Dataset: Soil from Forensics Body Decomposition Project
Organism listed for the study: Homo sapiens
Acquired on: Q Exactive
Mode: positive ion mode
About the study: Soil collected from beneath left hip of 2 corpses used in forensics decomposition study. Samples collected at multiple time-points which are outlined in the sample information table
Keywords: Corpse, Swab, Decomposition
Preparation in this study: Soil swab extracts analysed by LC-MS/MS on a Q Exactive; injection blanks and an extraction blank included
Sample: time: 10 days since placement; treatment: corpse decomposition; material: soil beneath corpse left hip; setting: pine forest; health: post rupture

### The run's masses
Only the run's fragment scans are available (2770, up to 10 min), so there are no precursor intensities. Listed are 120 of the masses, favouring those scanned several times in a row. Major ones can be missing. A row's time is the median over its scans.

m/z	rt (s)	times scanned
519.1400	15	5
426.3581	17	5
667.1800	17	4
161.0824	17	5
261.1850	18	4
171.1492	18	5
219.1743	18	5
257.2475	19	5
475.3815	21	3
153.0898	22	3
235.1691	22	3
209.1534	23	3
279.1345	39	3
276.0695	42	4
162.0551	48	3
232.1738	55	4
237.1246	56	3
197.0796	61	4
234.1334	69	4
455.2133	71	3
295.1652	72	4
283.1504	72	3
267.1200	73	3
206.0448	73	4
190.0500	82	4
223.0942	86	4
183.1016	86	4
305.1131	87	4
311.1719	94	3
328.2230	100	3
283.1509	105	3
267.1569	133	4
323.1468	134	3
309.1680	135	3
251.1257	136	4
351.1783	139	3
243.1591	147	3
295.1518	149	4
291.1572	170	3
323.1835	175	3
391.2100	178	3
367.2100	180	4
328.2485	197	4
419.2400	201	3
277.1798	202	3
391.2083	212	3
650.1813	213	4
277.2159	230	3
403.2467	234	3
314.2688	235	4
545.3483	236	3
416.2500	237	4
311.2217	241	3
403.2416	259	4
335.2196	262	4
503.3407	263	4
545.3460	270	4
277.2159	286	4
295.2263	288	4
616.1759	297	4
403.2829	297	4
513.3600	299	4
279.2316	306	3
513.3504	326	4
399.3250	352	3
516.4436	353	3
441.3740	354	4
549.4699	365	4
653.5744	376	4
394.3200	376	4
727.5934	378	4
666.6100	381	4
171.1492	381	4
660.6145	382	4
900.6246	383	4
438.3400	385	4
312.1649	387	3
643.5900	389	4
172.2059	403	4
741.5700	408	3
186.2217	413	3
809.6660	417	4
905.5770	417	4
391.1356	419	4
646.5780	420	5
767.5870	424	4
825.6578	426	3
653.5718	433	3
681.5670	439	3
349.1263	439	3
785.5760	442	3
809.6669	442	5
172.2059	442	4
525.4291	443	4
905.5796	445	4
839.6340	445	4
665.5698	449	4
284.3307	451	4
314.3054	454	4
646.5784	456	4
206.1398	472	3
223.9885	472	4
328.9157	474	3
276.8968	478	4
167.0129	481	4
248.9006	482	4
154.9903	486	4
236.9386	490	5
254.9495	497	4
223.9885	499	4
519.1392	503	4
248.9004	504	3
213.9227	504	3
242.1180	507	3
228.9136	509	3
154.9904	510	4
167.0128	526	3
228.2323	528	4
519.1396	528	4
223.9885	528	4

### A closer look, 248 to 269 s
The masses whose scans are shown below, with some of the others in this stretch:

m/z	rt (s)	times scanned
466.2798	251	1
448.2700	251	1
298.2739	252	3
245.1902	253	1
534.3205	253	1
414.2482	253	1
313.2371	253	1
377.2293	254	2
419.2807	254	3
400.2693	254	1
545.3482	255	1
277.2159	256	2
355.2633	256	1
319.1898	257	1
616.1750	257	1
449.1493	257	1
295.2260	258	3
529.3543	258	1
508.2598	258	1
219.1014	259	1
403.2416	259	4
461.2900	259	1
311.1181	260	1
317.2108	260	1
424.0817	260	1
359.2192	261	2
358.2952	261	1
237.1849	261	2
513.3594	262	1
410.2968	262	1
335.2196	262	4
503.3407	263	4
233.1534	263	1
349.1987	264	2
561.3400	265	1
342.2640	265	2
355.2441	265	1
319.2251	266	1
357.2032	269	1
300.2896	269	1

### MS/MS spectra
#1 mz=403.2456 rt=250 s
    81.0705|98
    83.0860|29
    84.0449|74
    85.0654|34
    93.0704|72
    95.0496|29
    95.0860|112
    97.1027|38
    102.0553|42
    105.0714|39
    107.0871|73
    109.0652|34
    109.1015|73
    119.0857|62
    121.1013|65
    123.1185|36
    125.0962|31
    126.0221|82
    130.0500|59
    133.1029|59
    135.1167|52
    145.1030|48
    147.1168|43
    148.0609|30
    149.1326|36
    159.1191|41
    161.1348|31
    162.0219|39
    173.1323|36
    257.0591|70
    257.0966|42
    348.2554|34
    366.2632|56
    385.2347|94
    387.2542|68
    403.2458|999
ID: Best ion formula, uncertain: C24H35O5+.

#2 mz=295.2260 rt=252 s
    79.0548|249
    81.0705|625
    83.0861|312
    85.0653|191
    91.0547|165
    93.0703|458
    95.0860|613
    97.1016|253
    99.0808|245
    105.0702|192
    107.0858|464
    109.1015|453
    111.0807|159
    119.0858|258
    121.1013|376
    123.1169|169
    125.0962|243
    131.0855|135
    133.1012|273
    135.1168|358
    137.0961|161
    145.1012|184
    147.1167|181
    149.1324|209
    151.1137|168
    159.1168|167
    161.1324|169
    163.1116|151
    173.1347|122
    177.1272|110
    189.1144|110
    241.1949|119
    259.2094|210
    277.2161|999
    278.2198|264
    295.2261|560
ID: Ion formula C18H31O3+; adduct and structure open.
Peak assignments: m/z 295.2261 C18H31O3+ precursor | m/z 277.2161 C18H29O2+ (loss of H2O) | m/z 241.1949 C18H25+ (loss of 3 H2O) | m/z 177.1272 C12H17O+ | m/z 163.1116 C11H15O+ | m/z 161.1324 C12H17+ | m/z 149.1324 C11H17+ | m/z 137.0961 C9H13O+ | m/z 131.0855 C10H11+ | m/z 125.0962 C8H13O+ | m/z 123.1169 C9H15+ | m/z 119.0858 C9H11+ | m/z 111.0807 C7H11O+ | m/z 109.1015 C8H13+ | m/z 107.0858 C8H11+ | m/z 105.0702 C8H9+ | m/z 99.0808 C6H11O+ | m/z 97.1016 C7H13+ | m/z 95.0860 C7H11+ | m/z 93.0703 C7H9+ | m/z 91.0547 C7H7+ | m/z 85.0653 C5H9O+ | m/z 83.0861 C6H11+ | m/z 81.0705 C6H9+ | m/z 79.0548 C6H7+

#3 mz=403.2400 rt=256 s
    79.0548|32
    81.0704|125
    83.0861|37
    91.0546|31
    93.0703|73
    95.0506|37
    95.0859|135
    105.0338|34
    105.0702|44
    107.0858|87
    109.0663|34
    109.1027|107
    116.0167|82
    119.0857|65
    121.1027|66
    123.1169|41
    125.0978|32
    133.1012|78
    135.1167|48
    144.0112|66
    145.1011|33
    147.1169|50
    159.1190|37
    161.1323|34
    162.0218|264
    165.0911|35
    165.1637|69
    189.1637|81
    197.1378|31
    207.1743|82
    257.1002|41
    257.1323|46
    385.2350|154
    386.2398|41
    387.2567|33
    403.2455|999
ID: Low-mass fragments fit 165.1637 C12H21+, 161.1323 C12H17+, 123.1169 C9H15+, 119.0857 C9H11+, 107.0858 C8H11+, 105.0702 C8H9+, 95.0859 C7H11+, 93.0703 C7H9+, 91.0546 C7H7+, 83.0861 C6H11+, 81.0704 C6H9+, 79.0548 C6H7+.

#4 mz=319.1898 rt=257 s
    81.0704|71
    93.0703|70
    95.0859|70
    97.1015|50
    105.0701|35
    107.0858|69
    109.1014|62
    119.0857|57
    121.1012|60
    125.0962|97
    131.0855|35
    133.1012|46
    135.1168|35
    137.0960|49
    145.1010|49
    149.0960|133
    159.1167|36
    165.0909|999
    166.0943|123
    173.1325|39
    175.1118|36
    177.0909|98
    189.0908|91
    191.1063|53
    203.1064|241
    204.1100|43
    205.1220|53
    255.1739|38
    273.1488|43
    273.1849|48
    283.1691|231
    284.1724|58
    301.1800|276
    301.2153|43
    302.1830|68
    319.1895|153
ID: Ion formula C19H27O4+; adduct and structure open.
Peak assignments: m/z 319.1895 C19H27O4+ precursor | m/z 301.1800 C19H25O3+ (loss of H2O) | m/z 283.1691 C19H23O2+ (loss of 2 H2O) | m/z 273.1849 C18H25O2+ (loss of CH2O2) | m/z 273.1488 C17H21O3+ (loss of C2H6O) | m/z 205.1220 C13H17O2+ | m/z 203.1064 C13H15O2+ | m/z 191.1063 C12H15O2+ | m/z 189.0908 C12H13O2+ | m/z 177.0909 C11H13O2+ | m/z 165.0909 C10H13O2+ | m/z 149.0960 C10H13O+ | m/z 137.0960 C9H13O+ | m/z 125.0962 C8H13O+ | m/z 119.0857 C9H11+ | m/z 109.1014 C8H13+ | m/z 107.0858 C8H11+ | m/z 97.1015 C7H13+ | m/z 95.0859 C7H11+ | m/z 93.0703 C7H9+ | m/z 81.0704 C6H9+

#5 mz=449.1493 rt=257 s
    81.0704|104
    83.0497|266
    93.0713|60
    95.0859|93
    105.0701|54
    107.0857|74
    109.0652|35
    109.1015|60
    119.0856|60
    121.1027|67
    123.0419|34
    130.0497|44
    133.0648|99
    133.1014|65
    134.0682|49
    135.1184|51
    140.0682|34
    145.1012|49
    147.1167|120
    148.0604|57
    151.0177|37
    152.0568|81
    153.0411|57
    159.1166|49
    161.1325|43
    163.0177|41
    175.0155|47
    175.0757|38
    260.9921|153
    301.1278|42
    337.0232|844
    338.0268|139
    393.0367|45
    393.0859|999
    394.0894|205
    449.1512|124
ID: Tentatively CC(C)(C)c1ccc(OP2(=O)OCC3(COP(=O)(O)OC3)CO2)c(C(C)(C)C)c1 (C19H30O8P2, [M+H]+).
Peak assignments: m/z 449.1512 C19H31O8P2+ precursor | m/z 393.0859 C15H23O8P2+ (loss of C4H8) | m/z 337.0232 C11H15O8P2+ | m/z 260.9921 C5H11O8P2+ | m/z 175.0155 C6H8O4P+ | m/z 161.1325 C12H17+ | m/z 133.0648 C9H9O+ | m/z 119.0856 C9H11+ | m/z 109.1015 C8H13+ | m/z 107.0857 C8H11+ | m/z 105.0701 C8H9+ | m/z 95.0859 C7H11+ | m/z 83.0497 C5H7O+ | m/z 81.0704 C6H9+
Ranked candidates for C19H30O8P2 [M+H]+: 51% CC(C)(C)c1ccc(OP2(=O)OCC3(COP(=O)(O)OC3)CO2)c(C(C)(C)C)c1 | 49% not listed

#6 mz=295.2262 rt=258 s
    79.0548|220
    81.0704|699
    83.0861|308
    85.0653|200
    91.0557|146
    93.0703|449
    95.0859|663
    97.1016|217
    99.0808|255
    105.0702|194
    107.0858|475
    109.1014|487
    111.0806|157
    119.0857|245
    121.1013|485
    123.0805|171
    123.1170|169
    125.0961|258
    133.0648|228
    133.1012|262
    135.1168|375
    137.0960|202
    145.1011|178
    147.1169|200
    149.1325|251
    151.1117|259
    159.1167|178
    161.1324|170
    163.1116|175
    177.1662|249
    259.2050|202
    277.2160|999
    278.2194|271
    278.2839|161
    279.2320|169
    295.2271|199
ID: Ion formula C18H31O3+; adduct and structure open.
Peak assignments: m/z 295.2271 C18H31O3+ precursor | m/z 277.2160 C18H29O2+ (loss of H2O) | m/z 259.2050 C18H27O+ (loss of 2 H2O) | m/z 163.1116 C11H15O+ | m/z 161.1324 C12H17+ | m/z 151.1117 C10H15O+ | m/z 149.1325 C11H17+ | m/z 137.0960 C9H13O+ | m/z 133.0648 C9H9O+ | m/z 125.0961 C8H13O+ | m/z 123.1170 C9H15+ | m/z 123.0805 C8H11O+ | m/z 119.0857 C9H11+ | m/z 111.0806 C7H11O+ | m/z 109.1014 C8H13+ | m/z 107.0858 C8H11+ | m/z 105.0702 C8H9+ | m/z 99.0808 C6H11O+ | m/z 97.1016 C7H13+ | m/z 95.0859 C7H11+ | m/z 93.0703 C7H9+ | m/z 85.0653 C5H9O+ | m/z 83.0861 C6H11+ | m/z 81.0704 C6H9+ | m/z 79.0548 C6H7+

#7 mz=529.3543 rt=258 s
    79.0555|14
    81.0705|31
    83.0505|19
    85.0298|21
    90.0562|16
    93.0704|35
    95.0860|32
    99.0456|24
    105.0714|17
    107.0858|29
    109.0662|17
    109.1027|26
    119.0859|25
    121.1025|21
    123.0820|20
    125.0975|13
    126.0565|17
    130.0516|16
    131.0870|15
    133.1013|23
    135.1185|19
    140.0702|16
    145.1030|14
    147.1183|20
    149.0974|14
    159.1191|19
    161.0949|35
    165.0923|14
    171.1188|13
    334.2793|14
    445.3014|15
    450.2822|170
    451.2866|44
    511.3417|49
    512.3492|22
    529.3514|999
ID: Low-mass fragments fit 165.0923 C10H13O2+, 149.0974 C10H13O+, 119.0859 C9H11+, 107.0858 C8H11+, 95.0860 C7H11+, 93.0704 C7H9+, 90.0562 C3H8NO2+, 81.0705 C6H9+, 79.0555 C6H7+.

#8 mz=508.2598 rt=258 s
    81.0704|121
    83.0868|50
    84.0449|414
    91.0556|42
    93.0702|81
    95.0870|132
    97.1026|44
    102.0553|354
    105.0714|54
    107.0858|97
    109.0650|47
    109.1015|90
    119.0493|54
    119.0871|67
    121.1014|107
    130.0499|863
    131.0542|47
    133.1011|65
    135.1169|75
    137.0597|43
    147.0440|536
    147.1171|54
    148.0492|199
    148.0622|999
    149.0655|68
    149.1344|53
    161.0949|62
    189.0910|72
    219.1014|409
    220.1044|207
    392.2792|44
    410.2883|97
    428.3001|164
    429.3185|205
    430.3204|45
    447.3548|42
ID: Low-mass fragments fit 130.0499 C5H8NO3+, 109.1015 C8H13+, 107.0858 C8H11+, 102.0553 C4H8NO2+, 93.0702 C7H9+, 84.0449 C4H6NO+, 81.0704 C6H9+. Commonly read as 84.0449 (glutamate or glutamine fragment), though other structures fit.

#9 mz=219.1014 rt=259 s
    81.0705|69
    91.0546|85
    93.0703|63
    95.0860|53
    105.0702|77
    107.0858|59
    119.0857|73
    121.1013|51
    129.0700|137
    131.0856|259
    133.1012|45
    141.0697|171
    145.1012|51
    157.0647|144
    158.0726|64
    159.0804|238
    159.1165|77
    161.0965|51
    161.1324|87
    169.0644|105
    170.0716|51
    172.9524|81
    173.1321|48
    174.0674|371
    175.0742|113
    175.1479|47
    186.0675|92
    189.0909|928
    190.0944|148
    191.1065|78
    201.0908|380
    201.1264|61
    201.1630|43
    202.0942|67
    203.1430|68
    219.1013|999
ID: Ion formula C13H15O3+; adduct and structure open.
Peak assignments: m/z 219.1013 C13H15O3+ precursor | m/z 201.0908 C13H13O2+ (loss of H2O) | m/z 191.1065 C12H15O2+ (loss of CO) | m/z 189.0909 C12H13O2+ (loss of CH2O) | m/z 174.0674 C11H10O2+• | m/z 169.0644 C12H9O+ | m/z 161.0965 C11H13O+ (loss of C2H2O2) | m/z 159.0804 C11H11O+ (loss of C2H4O2) | m/z 157.0647 C11H9O+ (loss of C2H6O2) | m/z 141.0697 C11H9+ (loss of C2H6O3) | m/z 131.0856 C10H11+ (loss of C3H4O3) | m/z 129.0700 C10H9+ (loss of C3H6O3) | m/z 119.0857 C9H11+ | m/z 107.0858 C8H11+ | m/z 105.0702 C8H9+ | m/z 95.0860 C7H11+ | m/z 93.0703 C7H9+ | m/z 91.0546 C7H7+ | m/z 81.0705 C6H9+

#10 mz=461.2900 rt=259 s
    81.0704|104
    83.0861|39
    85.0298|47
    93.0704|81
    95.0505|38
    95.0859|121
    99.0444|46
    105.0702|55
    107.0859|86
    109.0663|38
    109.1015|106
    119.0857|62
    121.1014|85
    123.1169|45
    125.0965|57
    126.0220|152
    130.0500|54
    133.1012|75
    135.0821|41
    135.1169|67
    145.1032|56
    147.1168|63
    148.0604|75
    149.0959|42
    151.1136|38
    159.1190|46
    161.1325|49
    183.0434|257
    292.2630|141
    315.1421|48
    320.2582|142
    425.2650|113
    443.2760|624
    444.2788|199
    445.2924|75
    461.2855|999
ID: Low-mass fragments fit 161.1325 C12H17+, 130.0500 C5H8NO3+, 123.1169 C9H15+, 119.0857 C9H11+, 109.1015 C8H13+, 107.0859 C8H11+, 105.0702 C8H9+, 95.0859 C7H11+, 93.0704 C7H9+, 83.0861 C6H11+, 81.0704 C6H9+.

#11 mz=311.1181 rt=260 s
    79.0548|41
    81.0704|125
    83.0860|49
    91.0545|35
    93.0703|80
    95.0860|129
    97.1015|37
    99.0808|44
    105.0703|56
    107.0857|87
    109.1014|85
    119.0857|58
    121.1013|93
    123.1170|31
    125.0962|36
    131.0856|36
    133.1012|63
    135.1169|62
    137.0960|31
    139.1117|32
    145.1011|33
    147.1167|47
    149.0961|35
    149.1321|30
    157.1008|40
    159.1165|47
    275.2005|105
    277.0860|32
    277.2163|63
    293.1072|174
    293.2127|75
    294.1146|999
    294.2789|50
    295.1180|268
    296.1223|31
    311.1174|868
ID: Losses from the precursor: H2O to 293.1072. Formula candidates: C21H15N2O+, score 0.55. The first would be C21H14N2O as [M+H]+. Assuming C21H15N2O+: fragment formulas: 293.1072 C21H13N2+, 79.0548 C6H7+.

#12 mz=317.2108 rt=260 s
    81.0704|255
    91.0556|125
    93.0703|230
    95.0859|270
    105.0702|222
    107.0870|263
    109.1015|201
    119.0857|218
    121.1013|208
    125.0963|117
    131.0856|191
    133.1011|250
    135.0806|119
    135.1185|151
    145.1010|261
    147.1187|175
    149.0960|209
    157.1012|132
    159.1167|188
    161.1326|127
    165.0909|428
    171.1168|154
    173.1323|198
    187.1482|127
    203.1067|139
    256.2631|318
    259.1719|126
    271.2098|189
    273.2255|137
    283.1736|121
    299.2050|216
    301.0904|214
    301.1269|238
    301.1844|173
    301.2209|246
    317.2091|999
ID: Low-mass fragments fit 173.1323 C13H17+, 171.1168 C13H15+, 161.1326 C12H17+, 157.1012 C12H13+, 131.0856 C10H11+, 119.0857 C9H11+, 109.1015 C8H13+, 105.0702 C8H9+, 95.0859 C7H11+, 93.0703 C7H9+, 81.0704 C6H9+.

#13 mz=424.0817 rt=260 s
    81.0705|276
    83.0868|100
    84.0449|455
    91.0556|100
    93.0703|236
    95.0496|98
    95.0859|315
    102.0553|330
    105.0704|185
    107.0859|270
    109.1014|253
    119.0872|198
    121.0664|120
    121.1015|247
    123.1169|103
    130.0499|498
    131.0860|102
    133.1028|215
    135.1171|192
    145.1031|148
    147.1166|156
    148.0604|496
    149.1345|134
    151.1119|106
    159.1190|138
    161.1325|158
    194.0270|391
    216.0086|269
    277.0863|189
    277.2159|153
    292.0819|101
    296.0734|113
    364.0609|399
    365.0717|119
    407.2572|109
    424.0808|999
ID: Losses from the precursor: C2H4O2 to 364.0609. Low-mass fragments fit 161.1325 C12H17+, 131.0860 C10H11+, 130.0499 C5H8NO3+, 123.1169 C9H15+, 109.1014 C8H13+, 107.0859 C8H11+, 105.0704 C8H9+, 102.0553 C4H8NO2+, 95.0859 C7H11+, 93.0703 C7H9+, 84.0449 C4H6NO+, 81.0705 C6H9+. Commonly read as 84.0449 (glutamate or glutamine fragment), though other structures fit.

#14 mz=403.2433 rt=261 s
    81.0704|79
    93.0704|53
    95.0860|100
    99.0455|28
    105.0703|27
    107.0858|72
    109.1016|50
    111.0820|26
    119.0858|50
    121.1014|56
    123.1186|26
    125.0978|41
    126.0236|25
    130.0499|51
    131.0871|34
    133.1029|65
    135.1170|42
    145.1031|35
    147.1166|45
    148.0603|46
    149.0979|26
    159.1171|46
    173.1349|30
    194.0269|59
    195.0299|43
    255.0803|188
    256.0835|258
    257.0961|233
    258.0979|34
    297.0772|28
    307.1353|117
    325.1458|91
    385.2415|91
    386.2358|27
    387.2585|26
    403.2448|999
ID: Low-mass fragments fit 130.0499 C5H8NO3+, 119.0858 C9H11+, 109.1016 C8H13+, 107.0858 C8H11+, 105.0703 C8H9+, 95.0860 C7H11+, 93.0704 C7H9+, 81.0704 C6H9+.

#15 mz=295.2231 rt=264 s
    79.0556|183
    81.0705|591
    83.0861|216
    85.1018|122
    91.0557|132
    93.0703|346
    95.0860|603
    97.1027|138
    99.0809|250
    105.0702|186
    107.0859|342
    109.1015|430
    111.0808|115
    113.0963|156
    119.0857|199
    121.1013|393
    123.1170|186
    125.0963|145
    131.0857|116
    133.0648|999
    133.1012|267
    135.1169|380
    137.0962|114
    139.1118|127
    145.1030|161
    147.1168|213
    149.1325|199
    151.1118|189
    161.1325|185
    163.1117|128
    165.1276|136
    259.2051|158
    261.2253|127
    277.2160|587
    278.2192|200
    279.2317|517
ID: Low-mass fragments fit 95.0860 C7H11+, 93.0703 C7H9+, 85.1018 C6H13+, 83.0861 C6H11+, 81.0705 C6H9+. Formula candidates: C13H31N2O5+, score 0.10.

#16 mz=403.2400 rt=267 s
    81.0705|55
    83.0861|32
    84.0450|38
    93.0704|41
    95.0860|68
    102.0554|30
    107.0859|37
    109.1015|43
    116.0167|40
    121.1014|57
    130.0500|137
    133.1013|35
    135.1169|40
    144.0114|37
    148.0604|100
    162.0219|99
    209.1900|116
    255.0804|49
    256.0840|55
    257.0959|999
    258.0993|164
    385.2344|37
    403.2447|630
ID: Low-mass fragments fit 130.0500 C5H8NO3+, 95.0860 C7H11+, 81.0705 C6H9+.

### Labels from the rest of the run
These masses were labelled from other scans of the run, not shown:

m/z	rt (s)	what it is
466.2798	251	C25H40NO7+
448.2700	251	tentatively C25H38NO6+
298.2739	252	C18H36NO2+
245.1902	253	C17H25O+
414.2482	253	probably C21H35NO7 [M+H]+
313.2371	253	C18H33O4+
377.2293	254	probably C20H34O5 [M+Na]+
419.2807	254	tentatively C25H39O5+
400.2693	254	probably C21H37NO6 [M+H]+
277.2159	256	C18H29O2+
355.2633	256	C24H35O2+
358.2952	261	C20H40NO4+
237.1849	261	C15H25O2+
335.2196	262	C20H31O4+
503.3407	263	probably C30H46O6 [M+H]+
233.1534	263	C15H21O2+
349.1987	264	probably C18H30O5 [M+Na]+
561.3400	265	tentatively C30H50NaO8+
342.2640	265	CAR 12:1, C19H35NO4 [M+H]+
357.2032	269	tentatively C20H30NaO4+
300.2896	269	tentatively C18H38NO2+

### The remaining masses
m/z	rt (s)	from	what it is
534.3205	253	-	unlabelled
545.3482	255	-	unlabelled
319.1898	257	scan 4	C19H27O4+
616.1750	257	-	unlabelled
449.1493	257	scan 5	tentatively CC(C)(C)c1ccc(OP2(=O)OCC3(COP(=O)(O)OC3)CO2)c(C(C)(C)C)c1, C19H30O8P2 [M+H]+, usually a lab contaminant
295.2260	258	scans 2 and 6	C18H31O3+
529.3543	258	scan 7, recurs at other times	unlabelled (perhaps background, or a peak's tail)
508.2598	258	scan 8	unlabelled
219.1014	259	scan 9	C13H15O3+
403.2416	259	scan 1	tentatively C24H35O5+
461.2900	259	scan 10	unlabelled
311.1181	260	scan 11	unlabelled
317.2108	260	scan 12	unlabelled
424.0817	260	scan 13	unlabelled
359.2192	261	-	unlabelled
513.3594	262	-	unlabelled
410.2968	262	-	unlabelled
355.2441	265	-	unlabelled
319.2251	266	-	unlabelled